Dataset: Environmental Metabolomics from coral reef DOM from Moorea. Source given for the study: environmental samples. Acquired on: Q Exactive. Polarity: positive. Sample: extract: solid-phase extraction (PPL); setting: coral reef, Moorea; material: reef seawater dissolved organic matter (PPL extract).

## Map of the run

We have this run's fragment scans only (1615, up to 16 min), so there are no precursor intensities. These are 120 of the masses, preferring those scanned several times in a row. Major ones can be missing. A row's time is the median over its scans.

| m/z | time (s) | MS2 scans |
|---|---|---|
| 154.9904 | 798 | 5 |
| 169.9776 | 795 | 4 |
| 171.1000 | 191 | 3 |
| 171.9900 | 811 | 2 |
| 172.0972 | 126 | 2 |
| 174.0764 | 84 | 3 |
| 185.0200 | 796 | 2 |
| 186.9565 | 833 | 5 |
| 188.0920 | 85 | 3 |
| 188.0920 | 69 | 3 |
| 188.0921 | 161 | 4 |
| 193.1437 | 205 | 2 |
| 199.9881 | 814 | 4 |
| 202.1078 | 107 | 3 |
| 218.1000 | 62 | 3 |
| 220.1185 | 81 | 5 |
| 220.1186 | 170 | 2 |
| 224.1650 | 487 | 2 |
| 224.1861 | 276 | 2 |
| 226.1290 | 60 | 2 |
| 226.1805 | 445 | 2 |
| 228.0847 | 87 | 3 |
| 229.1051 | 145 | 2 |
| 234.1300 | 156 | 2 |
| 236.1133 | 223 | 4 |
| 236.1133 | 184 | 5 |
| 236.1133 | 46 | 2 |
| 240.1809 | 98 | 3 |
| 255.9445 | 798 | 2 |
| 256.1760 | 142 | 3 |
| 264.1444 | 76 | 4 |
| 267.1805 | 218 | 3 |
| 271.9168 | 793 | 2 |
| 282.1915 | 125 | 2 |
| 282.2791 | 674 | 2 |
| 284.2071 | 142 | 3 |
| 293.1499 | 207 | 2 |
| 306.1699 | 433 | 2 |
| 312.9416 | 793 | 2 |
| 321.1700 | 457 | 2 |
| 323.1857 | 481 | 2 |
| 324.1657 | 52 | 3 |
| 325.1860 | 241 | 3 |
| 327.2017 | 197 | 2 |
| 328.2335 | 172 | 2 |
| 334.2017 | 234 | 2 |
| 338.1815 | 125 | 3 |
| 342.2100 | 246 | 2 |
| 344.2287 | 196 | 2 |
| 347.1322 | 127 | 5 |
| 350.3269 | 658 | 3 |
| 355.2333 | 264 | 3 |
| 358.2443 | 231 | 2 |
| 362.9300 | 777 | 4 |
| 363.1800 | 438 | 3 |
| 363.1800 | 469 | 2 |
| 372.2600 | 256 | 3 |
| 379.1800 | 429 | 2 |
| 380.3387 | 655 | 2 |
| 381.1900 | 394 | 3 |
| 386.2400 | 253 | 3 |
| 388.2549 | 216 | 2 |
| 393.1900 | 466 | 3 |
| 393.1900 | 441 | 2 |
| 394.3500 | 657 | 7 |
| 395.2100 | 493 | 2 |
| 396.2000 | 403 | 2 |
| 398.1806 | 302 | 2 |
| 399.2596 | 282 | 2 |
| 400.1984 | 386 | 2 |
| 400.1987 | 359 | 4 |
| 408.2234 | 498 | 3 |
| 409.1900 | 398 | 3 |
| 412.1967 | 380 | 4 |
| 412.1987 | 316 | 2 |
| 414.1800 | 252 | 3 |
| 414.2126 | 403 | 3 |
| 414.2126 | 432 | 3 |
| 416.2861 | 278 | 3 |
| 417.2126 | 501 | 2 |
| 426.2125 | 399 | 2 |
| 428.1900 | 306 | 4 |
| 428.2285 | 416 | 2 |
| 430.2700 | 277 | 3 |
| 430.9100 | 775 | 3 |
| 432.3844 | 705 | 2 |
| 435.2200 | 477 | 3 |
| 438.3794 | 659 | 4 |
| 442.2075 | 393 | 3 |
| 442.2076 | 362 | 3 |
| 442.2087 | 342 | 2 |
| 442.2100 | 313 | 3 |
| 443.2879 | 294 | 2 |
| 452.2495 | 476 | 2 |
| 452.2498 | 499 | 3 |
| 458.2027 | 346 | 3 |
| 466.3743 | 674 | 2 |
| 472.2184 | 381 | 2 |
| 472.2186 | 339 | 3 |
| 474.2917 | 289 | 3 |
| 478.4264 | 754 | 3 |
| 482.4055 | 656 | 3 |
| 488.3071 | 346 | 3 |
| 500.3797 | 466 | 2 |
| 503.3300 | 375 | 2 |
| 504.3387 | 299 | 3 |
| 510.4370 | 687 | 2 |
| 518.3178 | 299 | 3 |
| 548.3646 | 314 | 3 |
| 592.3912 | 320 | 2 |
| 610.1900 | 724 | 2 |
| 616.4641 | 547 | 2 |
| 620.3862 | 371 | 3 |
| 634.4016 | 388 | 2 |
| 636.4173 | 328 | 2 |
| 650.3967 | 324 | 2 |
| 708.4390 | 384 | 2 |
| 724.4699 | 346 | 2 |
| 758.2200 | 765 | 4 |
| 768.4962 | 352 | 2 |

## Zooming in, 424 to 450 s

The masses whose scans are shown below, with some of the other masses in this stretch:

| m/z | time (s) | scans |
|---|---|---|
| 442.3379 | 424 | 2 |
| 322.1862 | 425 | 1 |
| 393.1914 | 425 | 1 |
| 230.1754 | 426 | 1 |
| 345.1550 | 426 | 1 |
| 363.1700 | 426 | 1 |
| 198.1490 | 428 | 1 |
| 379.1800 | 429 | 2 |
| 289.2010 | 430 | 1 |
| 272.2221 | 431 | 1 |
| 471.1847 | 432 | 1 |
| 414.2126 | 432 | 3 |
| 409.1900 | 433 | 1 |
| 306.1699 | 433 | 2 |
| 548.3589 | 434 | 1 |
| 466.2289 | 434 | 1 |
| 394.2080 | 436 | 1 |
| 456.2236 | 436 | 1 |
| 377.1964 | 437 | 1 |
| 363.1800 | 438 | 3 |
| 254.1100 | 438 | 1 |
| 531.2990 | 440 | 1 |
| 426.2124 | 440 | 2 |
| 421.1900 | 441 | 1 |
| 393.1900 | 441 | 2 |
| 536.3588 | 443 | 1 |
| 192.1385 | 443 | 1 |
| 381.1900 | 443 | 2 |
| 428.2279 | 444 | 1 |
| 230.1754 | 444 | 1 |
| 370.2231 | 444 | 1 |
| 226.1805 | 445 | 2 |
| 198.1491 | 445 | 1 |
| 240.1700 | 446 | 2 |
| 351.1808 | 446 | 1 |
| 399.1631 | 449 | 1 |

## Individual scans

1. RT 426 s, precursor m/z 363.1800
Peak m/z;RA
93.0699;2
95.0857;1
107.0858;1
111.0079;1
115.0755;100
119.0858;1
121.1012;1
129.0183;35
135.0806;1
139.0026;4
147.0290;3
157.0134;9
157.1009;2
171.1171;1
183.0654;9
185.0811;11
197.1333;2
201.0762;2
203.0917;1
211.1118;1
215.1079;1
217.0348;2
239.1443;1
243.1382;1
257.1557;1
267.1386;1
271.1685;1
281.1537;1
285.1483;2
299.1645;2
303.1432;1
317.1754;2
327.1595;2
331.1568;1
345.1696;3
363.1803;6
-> Ion C20H27O6+, likely [M+H]+ of C20H26O6; structure open. Estimated probability 0.87.
Peaks: 115.0755: C6H11O2+ | 129.0183: C5H5O4+ | 157.0134: C6H5O5+ | 183.0654: C9H11O4+ | 185.0811: C9H13O4+ | 363.1803: precursor

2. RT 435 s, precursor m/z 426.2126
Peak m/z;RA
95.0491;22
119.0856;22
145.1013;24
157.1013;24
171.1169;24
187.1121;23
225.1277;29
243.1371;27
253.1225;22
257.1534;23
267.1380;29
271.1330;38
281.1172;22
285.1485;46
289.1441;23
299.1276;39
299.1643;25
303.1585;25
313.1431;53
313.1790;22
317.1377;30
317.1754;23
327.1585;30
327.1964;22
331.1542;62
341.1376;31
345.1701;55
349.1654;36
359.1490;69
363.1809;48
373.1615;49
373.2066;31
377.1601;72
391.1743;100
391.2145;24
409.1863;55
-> Ion C21H32NO8+, likely [M+NH4]+ of C21H28O8; structure open. Estimated probability 0.97.
Peaks: 95.0491: C6H7O+ | 119.0856: C9H11+ | 145.1013: C11H13+ | 157.1013: C12H13+ | 171.1169: C13H15+ | 187.1121: C13H15O+ | 225.1277: C16H17O+ | 257.1534: C17H21O2+ | 267.1380: C18H19O2+ | 281.1172: C18H17O3+ | 285.1485: C18H21O3+ | 289.1441: C17H21O4+ | 299.1276: C18H19O4+ | 299.1643: C19H23O3+ | 303.1585: C18H23O4+ | 313.1431: C19H21O4+ | 317.1377: C18H21O5+ | 317.1754: C19H25O4+ | 327.1585: C20H23O4+ | 331.1542: C19H23O5+ | 341.1376: C20H21O5+ | 345.1701: C20H25O5+ | 349.1654: C19H25O6+ | 359.1490: C20H23O6+ | 363.1809: C20H27O6+ | 377.1601: C20H25O7+ | 391.1743: C21H27O7+ | 409.1863: C21H29O8+

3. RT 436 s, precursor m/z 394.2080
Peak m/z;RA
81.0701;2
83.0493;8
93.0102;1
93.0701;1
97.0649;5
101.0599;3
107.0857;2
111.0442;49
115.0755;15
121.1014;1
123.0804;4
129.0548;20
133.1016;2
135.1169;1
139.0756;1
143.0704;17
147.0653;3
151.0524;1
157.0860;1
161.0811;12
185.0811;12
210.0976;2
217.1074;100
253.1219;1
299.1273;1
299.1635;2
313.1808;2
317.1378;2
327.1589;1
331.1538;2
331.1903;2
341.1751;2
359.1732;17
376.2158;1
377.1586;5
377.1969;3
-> Ion C17H32NO9+, likely [M+NH4]+ of C17H28O9; structure open. Estimated probability 0.99.
Peaks: 83.0493: C5H7O+ | 97.0649: C6H9O+ | 111.0442: C6H7O2+ | 115.0755: C6H11O2+ | 129.0548: C6H9O3+ | 143.0704: C7H11O3+ | 161.0811: C7H13O4+ | 185.0811: C9H13O4+ | 217.1074: C10H17O5+

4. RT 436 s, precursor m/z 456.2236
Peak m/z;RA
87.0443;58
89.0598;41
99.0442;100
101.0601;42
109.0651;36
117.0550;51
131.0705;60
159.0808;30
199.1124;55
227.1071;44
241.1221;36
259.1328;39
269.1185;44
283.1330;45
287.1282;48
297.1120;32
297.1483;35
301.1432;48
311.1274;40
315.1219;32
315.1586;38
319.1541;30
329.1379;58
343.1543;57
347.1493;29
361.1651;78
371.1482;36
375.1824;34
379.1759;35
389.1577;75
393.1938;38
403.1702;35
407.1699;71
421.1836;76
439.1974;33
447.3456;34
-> Ion C22H34NO9+, likely [M+NH4]+ of C22H30O9; structure open. Estimated probability 0.92.
Peaks: 87.0443: C4H7O2+ | 89.0598: C4H9O2+ | 99.0442: C5H7O2+ | 101.0601: C5H9O2+ | 109.0651: C7H9O+ | 117.0550: C5H9O3+ | 131.0705: C6H11O3+ | 159.0808: C11H11O+ | 199.1124: C14H15O+ | 227.1071: C15H15O2+ | 241.1221: C16H17O2+ | 259.1328: C16H19O3+ | 297.1483: C19H21O3+ | 311.1274: C19H19O4+ | 315.1586: C19H23O4+ | 319.1541: C18H23O5+ | 329.1379: C19H21O5+ | 343.1543: C20H23O5+ | 347.1493: C19H23O6+ | 361.1651: C20H25O6+ | 371.1482: C21H23O6+ | 379.1759: C20H27O7+ | 407.1699: C21H27O8+ | 439.1974: C22H31O9+

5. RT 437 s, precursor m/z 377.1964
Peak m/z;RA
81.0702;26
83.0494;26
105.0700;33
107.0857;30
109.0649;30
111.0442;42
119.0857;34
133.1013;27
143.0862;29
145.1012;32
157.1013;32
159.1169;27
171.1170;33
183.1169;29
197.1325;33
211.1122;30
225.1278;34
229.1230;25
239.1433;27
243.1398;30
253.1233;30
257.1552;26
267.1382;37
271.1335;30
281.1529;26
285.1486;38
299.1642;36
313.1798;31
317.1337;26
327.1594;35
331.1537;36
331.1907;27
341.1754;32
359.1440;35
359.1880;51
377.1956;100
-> Ion C21H29O6+, likely [M+H]+ of C21H28O6; structure open. Estimated probability 0.83.
Peaks: 81.0702: C6H9+ | 83.0494: C5H7O+ | 105.0700: C8H9+ | 107.0857: C8H11+ | 109.0649: C7H9O+ | 111.0442: C6H7O2+ | 119.0857: C9H11+ | 133.1013: C10H13+ | 143.0862: C11H11+ | 145.1012: C11H13+ | 157.1013: C12H13+ | 159.1169: C12H15+ | 171.1170: C13H15+ | 183.1169: C14H15+ | 197.1325: C15H17+ | 211.1122: C15H15O+ | 225.1278: C16H17O+ | 229.1230: C15H17O2+ | 239.1433: C17H19O+ | 267.1382: C18H19O2+ | 271.1335: C17H19O3+ | 285.1486: C18H21O3+ | 299.1642: C19H23O3+ | 313.1798: C20H25O3+ | 327.1594: C20H23O4+ | 331.1537: C19H23O5+ | 331.1907: C20H27O4+ | 341.1754: C21H25O4+ | 377.1956: precursor

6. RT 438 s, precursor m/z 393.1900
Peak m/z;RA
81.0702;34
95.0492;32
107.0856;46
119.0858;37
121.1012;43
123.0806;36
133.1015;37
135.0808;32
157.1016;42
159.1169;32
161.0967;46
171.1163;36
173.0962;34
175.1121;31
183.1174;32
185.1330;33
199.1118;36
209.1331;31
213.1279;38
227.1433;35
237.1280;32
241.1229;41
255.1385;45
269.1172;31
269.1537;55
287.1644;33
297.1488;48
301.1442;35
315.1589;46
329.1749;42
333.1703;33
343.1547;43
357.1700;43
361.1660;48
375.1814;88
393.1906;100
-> Ion C21H29O7+, likely [M+H]+ of C21H28O7; structure open. Estimated probability 0.75.
Peaks: 81.0702: C6H9+ | 95.0492: C6H7O+ | 107.0856: C8H11+ | 119.0858: C9H11+ | 121.1012: C9H13+ | 123.0806: C8H11O+ | 133.1015: C10H13+ | 135.0808: C9H11O+ | 157.1016: C12H13+ | 159.1169: C12H15+ | 161.0967: C11H13O+ | 171.1163: C13H15+ | 173.0962: C12H13O+ | 175.1121: C12H15O+ | 183.1174: C14H15+ | 185.1330: C14H17+ | 199.1118: C14H15O+ | 209.1331: C16H17+ | 213.1279: C15H17O+ | 227.1433: C16H19O+ | 241.1229: C16H17O2+ | 255.1385: C17H19O2+ | 269.1537: C18H21O2+ | 287.1644: C18H23O3+ | 297.1488: C19H21O3+ | 301.1442: C18H21O4+ | 315.1589: C19H23O4+ | 329.1749: C20H25O4+ | 333.1703: C19H25O5+ | 343.1547: C20H23O5+ | 357.1700: C21H25O5+ | 361.1660: C20H25O6+ | 375.1814: C21H27O6+ | 393.1906: precursor

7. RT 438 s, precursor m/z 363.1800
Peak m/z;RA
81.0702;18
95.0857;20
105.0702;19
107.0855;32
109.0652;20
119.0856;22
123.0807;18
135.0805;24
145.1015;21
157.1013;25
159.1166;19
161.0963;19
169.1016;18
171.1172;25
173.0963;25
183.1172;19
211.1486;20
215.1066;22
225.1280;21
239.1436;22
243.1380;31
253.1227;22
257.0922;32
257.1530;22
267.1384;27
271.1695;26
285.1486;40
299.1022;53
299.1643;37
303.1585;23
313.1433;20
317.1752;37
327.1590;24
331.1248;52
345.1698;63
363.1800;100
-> Ion C20H27O6+, likely [M+H]+ of C20H26O6; structure open. Estimated probability 0.80.
Peaks: 81.0702: C6H9+ | 95.0857: C7H11+ | 105.0702: C8H9+ | 107.0855: C8H11+ | 109.0652: C7H9O+ | 119.0856: C9H11+ | 123.0807: C8H11O+ | 135.0805: C9H11O+ | 145.1015: C11H13+ | 157.1013: C12H13+ | 159.1166: C12H15+ | 161.0963: C11H13O+ | 169.1016: C13H13+ | 171.1172: C13H15+ | 173.0963: C12H13O+ | 183.1172: C14H15+ | 211.1486: C16H19+ | 215.1066: C14H15O2+ | 225.1280: C16H17O+ | 239.1436: C17H19O+ | 243.1380: C16H19O2+ | 253.1227: C17H17O2+ | 257.1530: C17H21O2+ | 267.1384: C18H19O2+ | 271.1695: C18H23O2+ | 285.1486: C18H21O3+ | 299.1643: C19H23O3+ | 303.1585: C18H23O4+ | 313.1433: C19H21O4+ | 317.1752: C19H25O4+ | 327.1590: C20H23O4+ | 345.1698: C20H25O5+ | 363.1800: precursor

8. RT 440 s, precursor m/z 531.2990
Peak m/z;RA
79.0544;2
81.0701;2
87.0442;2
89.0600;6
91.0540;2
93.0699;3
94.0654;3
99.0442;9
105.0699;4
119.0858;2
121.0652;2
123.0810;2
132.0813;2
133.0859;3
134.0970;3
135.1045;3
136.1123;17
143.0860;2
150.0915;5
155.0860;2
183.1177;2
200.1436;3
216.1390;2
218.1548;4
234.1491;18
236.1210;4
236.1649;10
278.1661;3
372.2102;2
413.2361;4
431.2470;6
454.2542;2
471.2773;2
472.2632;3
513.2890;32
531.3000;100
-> Neutral losses: H2O to 513.2890. Fragments with one fitting formula: 155.0860 C12H11+, 150.0915 C9H12NO+, 143.0860 C11H11+, 136.1123 C9H14N+, 134.0970 C9H12N+, 133.0859 C6H13O3+, 132.0813 C9H10N+, 123.0810 C8H11O+, 121.0652 C8H9O+, 119.0858 C9H11+, 105.0699 C8H9+, 99.0442 C5H7O2+, 94.0654 C6H8N+, 93.0699 C7H9+, 91.0540 C7H7+, 89.0600 C4H9O2+, 87.0442 C4H7O2+, 81.0701 C6H9+, 79.0544 C6H7+. Possible markers: 89.0600 (polyethylene glycol unit). Formula: undetermined. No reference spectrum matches.

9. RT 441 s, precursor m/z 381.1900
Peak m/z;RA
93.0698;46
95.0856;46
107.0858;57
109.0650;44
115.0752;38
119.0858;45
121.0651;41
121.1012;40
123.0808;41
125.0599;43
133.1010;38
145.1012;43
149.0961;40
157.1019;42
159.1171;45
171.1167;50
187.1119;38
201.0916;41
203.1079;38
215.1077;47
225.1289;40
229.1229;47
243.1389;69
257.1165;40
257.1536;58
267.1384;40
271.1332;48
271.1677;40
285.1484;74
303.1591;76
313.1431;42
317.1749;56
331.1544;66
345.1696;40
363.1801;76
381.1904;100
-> Ion C20H29O7+, likely [M+H]+ of C20H28O7; structure open. Estimated probability 0.93.
Peaks: 93.0698: C7H9+ | 95.0856: C7H11+ | 107.0858: C8H11+ | 109.0650: C7H9O+ | 115.0752: C6H11O2+ | 119.0858: C9H11+ | 121.0651: C8H9O+ | 121.1012: C9H13+ | 123.0808: C8H11O+ | 125.0599: C7H9O2+ | 133.1010: C10H13+ | 145.1012: C11H13+ | 149.0961: C10H13O+ | 157.1019: C12H13+ | 159.1171: C12H15+ | 171.1167: C13H15+ | 187.1119: C13H15O+ | 201.0916: C13H13O2+ | 215.1077: C14H15O2+ | 229.1229: C15H17O2+ | 243.1389: C16H19O2+ | 257.1536: C17H21O2+ | 267.1384: C18H19O2+ | 271.1332: C17H19O3+ | 285.1484: C18H21O3+ | 303.1591: C18H23O4+ | 313.1431: C19H21O4+ | 317.1749: C19H25O4+ | 331.1544: C19H23O5+ | 345.1696: C20H25O5+ | 363.1801: C20H27O6+ | 381.1904: precursor

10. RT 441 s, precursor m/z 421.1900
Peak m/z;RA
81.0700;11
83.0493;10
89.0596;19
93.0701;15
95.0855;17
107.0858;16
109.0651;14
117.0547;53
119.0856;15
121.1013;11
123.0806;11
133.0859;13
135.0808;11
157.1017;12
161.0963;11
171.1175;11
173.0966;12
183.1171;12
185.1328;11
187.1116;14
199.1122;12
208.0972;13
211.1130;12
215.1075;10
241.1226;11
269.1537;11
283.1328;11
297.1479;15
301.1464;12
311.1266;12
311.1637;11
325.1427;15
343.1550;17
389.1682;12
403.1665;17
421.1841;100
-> Fragments with one fitting formula: 171.1175 C13H15+, 157.1017 C12H13+, 135.0808 C9H11O+, 133.0859 C6H13O3+, 123.0806 C8H11O+, 121.1013 C9H13+, 119.0856 C9H11+, 117.0547 C5H9O3+, 109.0651 C7H9O+, 107.0858 C8H11+, 95.0855 C7H11+, 93.0701 C7H9+, 89.0596 C4H9O2+, 83.0493 C5H7O+, 81.0700 C6H9+. Possible markers: 133.0859 (polyethylene glycol unit), 89.0596 (polyethylene glycol unit). Candidate ion formulas, none certain: C21H30N2O5P+ 0.09. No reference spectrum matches.

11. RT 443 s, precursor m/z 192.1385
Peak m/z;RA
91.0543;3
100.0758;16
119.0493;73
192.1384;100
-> [M+H]+ of C12H17NO; best candidate, uncertain: DEET, CCN(CC)C(=O)c1cccc(C)c1. Estimated probability 0.52.
Peaks: 100.0758: C5H10NO+ | 119.0493: C8H7O+ | 192.1384: precursor
Ranked candidates for C12H17NO [M+H]+: DEET, CCN(CC)C(=O)c1cccc(C)c1 0.52 | not listed 0.48

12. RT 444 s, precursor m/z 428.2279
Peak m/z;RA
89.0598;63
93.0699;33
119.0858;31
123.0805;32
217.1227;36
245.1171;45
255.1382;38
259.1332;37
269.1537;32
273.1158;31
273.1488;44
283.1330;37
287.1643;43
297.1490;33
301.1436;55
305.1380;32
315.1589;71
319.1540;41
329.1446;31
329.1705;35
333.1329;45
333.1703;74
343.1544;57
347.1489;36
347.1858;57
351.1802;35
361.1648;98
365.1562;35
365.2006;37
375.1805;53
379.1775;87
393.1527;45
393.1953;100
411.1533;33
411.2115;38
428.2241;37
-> Ion C21H34NO8+, likely [M+NH4]+ of C21H30O8; structure open. Estimated probability 0.95.
Peaks: 89.0598: C4H9O2+ | 93.0699: C7H9+ | 119.0858: C9H11+ | 123.0805: C8H11O+ | 217.1227: C14H17O2+ | 269.1537: C18H21O2+ | 283.1330: C18H19O3+ | 287.1643: C18H23O3+ | 297.1490: C19H21O3+ | 301.1436: C18H21O4+ | 315.1589: C19H23O4+ | 319.1540: C18H23O5+ | 333.1329: C18H21O6+ | 333.1703: C19H25O5+ | 343.1544: C20H23O5+ | 347.1489: C19H23O6+ | 347.1858: C20H27O5+ | 351.1802: C19H27O6+ | 361.1648: C20H25O6+ | 375.1805: C21H27O6+ | 428.2241: precursor

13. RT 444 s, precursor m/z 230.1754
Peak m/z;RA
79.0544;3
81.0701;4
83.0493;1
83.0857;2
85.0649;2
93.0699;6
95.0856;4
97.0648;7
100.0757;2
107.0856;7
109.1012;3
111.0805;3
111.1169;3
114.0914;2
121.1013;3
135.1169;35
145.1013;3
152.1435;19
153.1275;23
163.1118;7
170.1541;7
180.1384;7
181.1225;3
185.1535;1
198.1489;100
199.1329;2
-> Ion C12H24NO3+, likely [M+H]+ of C12H23NO3; structure open. Estimated probability 1.00.
Peaks: 81.0701: C6H9+ | 93.0699: C7H9+ | 97.0648: C6H9O+ | 107.0856: C8H11+ | 135.1169: C10H15+ | 152.1435: C10H18N+ | 153.1275: C10H17O+ | 163.1118: C11H15O+ | 170.1541: C10H20NO+ | 180.1384: C11H18NO+ | 198.1489: C11H20NO2+

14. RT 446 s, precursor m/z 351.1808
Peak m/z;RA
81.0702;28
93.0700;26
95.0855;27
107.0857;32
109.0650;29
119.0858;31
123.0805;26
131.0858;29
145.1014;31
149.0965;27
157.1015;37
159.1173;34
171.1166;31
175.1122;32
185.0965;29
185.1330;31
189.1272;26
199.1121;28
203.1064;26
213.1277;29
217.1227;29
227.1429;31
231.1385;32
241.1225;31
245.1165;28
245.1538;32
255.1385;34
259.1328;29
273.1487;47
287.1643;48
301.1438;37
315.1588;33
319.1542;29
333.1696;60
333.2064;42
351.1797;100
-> The ion is C19H27O6+. Estimated probability 1.00.
Peaks: 81.0702: C6H9+ | 93.0700: C7H9+ | 95.0855: C7H11+ | 107.0857: C8H11+ | 109.0650: C7H9O+ | 119.0858: C9H11+ | 123.0805: C8H11O+ | 131.0858: C10H11+ | 145.1014: C11H13+ | 149.0965: C10H13O+ | 157.1015: C12H13+ | 159.1173: C12H15+ | 171.1166: C13H15+ | 175.1122: C12H15O+ | 185.0965: C13H13O+ | 185.1330: C14H17+ | 189.1272: C13H17O+ | 199.1121: C14H15O+ | 203.1064: C13H15O2+ | 213.1277: C15H17O+ | 217.1227: C14H17O2+ | 227.1429: C16H19O+ | 231.1385: C15H19O2+ | 241.1225: C16H17O2+ | 245.1538: C16H21O2+ | 255.1385: C17H19O2+ | 259.1328: C16H19O3+ | 273.1487: C17H21O3+ | 287.1643: C18H23O3+ | 301.1438: C18H21O4+ | 315.1588: C19H23O4+ | 319.1542: C18H23O5+ | 333.1696: C19H25O5+ | 351.1797: precursor

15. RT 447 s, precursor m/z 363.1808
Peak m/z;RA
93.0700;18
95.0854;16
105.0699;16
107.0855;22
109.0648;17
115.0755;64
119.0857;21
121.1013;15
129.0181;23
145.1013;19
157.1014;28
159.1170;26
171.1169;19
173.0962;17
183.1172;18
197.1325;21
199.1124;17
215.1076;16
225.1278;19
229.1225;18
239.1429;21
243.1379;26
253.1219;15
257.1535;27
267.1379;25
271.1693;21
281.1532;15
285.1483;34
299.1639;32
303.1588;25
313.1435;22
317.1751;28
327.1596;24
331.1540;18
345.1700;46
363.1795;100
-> The ion is C20H27O6+. Estimated probability 1.00.
Peaks: 93.0700: C7H9+ | 95.0854: C7H11+ | 105.0699: C8H9+ | 107.0855: C8H11+ | 109.0648: C7H9O+ | 115.0755: C6H11O2+ | 119.0857: C9H11+ | 121.1013: C9H13+ | 129.0181: C5H5O4+ | 145.1013: C11H13+ | 157.1014: C12H13+ | 159.1170: C12H15+ | 171.1169: C13H15+ | 173.0962: C12H13O+ | 183.1172: C14H15+ | 197.1325: C15H17+ | 199.1124: C14H15O+ | 215.1076: C14H15O2+ | 225.1278: C16H17O+ | 229.1225: C15H17O2+ | 239.1429: C17H19O+ | 243.1379: C16H19O2+ | 253.1219: C17H17O2+ | 257.1535: C17H21O2+ | 267.1379: C18H19O2+ | 271.1693: C18H23O2+ | 281.1532: C19H21O2+ | 285.1483: C18H21O3+ | 299.1639: C19H23O3+ | 303.1588: C18H23O4+ | 313.1435: C19H21O4+ | 317.1751: C19H25O4+ | 327.1596: C20H23O4+ | 331.1540: C19H23O5+ | 345.1700: C20H25O5+ | 363.1795: precursor

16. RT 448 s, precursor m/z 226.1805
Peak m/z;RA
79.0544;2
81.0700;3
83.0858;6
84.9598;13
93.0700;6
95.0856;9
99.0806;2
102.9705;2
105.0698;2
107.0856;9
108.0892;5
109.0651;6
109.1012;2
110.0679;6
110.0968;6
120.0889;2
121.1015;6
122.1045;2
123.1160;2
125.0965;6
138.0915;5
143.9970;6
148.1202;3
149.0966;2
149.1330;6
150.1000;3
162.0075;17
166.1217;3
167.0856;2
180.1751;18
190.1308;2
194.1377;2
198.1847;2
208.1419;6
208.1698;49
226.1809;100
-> The ion is C13H24NO2+. Estimated probability 0.99.
Peaks: 79.0544: C6H7+ | 81.0700: C6H9+ | 83.0858: C6H11+ | 93.0700: C7H9+ | 95.0856: C7H11+ | 99.0806: C6H11O+ | 105.0698: C8H9+ | 107.0856: C8H11+ | 109.0651: C7H9O+ | 109.1012: C8H13+ | 110.0968: C7H12N+ | 121.1015: C9H13+ | 123.1160: C9H15+ | 125.0965: C8H13O+ | 138.0915: C8H12NO+ | 149.0966: C10H13O+ | 149.1330: C11H17+ | 180.1751: C12H22N+ | 208.1698: C13H22NO+ | 226.1809: precursor

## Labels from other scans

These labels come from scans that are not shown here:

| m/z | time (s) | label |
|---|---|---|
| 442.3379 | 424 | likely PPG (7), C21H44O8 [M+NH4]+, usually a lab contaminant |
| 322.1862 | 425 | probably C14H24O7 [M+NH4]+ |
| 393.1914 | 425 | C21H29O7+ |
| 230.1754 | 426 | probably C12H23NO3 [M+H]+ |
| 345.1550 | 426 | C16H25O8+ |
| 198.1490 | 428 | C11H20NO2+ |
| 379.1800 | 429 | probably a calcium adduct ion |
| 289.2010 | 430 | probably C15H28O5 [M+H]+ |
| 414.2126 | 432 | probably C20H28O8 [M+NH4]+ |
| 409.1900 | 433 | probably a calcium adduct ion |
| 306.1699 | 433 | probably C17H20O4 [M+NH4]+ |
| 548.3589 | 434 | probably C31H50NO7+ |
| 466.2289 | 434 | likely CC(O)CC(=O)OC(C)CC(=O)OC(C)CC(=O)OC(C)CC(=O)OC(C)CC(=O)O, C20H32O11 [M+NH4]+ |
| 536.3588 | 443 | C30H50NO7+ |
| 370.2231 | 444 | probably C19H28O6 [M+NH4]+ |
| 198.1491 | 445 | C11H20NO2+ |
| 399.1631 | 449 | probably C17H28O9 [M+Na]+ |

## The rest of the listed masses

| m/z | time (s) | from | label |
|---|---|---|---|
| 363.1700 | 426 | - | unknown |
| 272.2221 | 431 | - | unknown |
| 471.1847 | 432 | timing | probably [M+Na]+ of the molecule that gives 466.2289 (C20H32O11) |
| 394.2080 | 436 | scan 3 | probably C17H28O9 [M+NH4]+ |
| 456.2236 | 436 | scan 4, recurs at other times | probably C22H30O9 [M+NH4]+ (perhaps background, or a peak's tail) |
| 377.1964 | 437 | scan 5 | probably C21H28O6 [M+H]+ |
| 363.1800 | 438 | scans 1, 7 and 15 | probably C20H26O6 [M+H]+ |
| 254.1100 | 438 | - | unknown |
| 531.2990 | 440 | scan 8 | unknown |
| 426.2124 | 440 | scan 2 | probably C21H28O8 [M+NH4]+ |
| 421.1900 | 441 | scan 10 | unknown |
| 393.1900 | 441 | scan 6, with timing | probably [M+H-H2O]+ of the molecule that gives 428.2279 (C21H30O8) |
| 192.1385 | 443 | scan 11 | tentatively DEET, C12H17NO [M+H]+ |
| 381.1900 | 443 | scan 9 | probably C20H28O7 [M+H]+ |
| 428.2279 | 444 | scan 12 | probably C21H30O8 [M+NH4]+ |
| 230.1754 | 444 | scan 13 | probably C12H23NO3 [M+H]+ |
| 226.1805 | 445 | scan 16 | C13H24NO2+ |
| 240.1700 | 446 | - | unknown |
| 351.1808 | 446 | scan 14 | C19H27O6+ |

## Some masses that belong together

- At 434 s, 2 masses probably come from one molecule, likely CC(O)CC(=O)OC(C)CC(=O)OC(C)CC(=O)OC(C)CC(=O)OC(C)CC(=O)O (C20H32O11): 466.2289 [M+NH4]+ and 471.1847 [M+Na]+.
- At 444 s, 2 masses probably come from one molecule, C21H30O8: 428.2279 [M+NH4]+ and 393.1900 [M+H-H2O]+.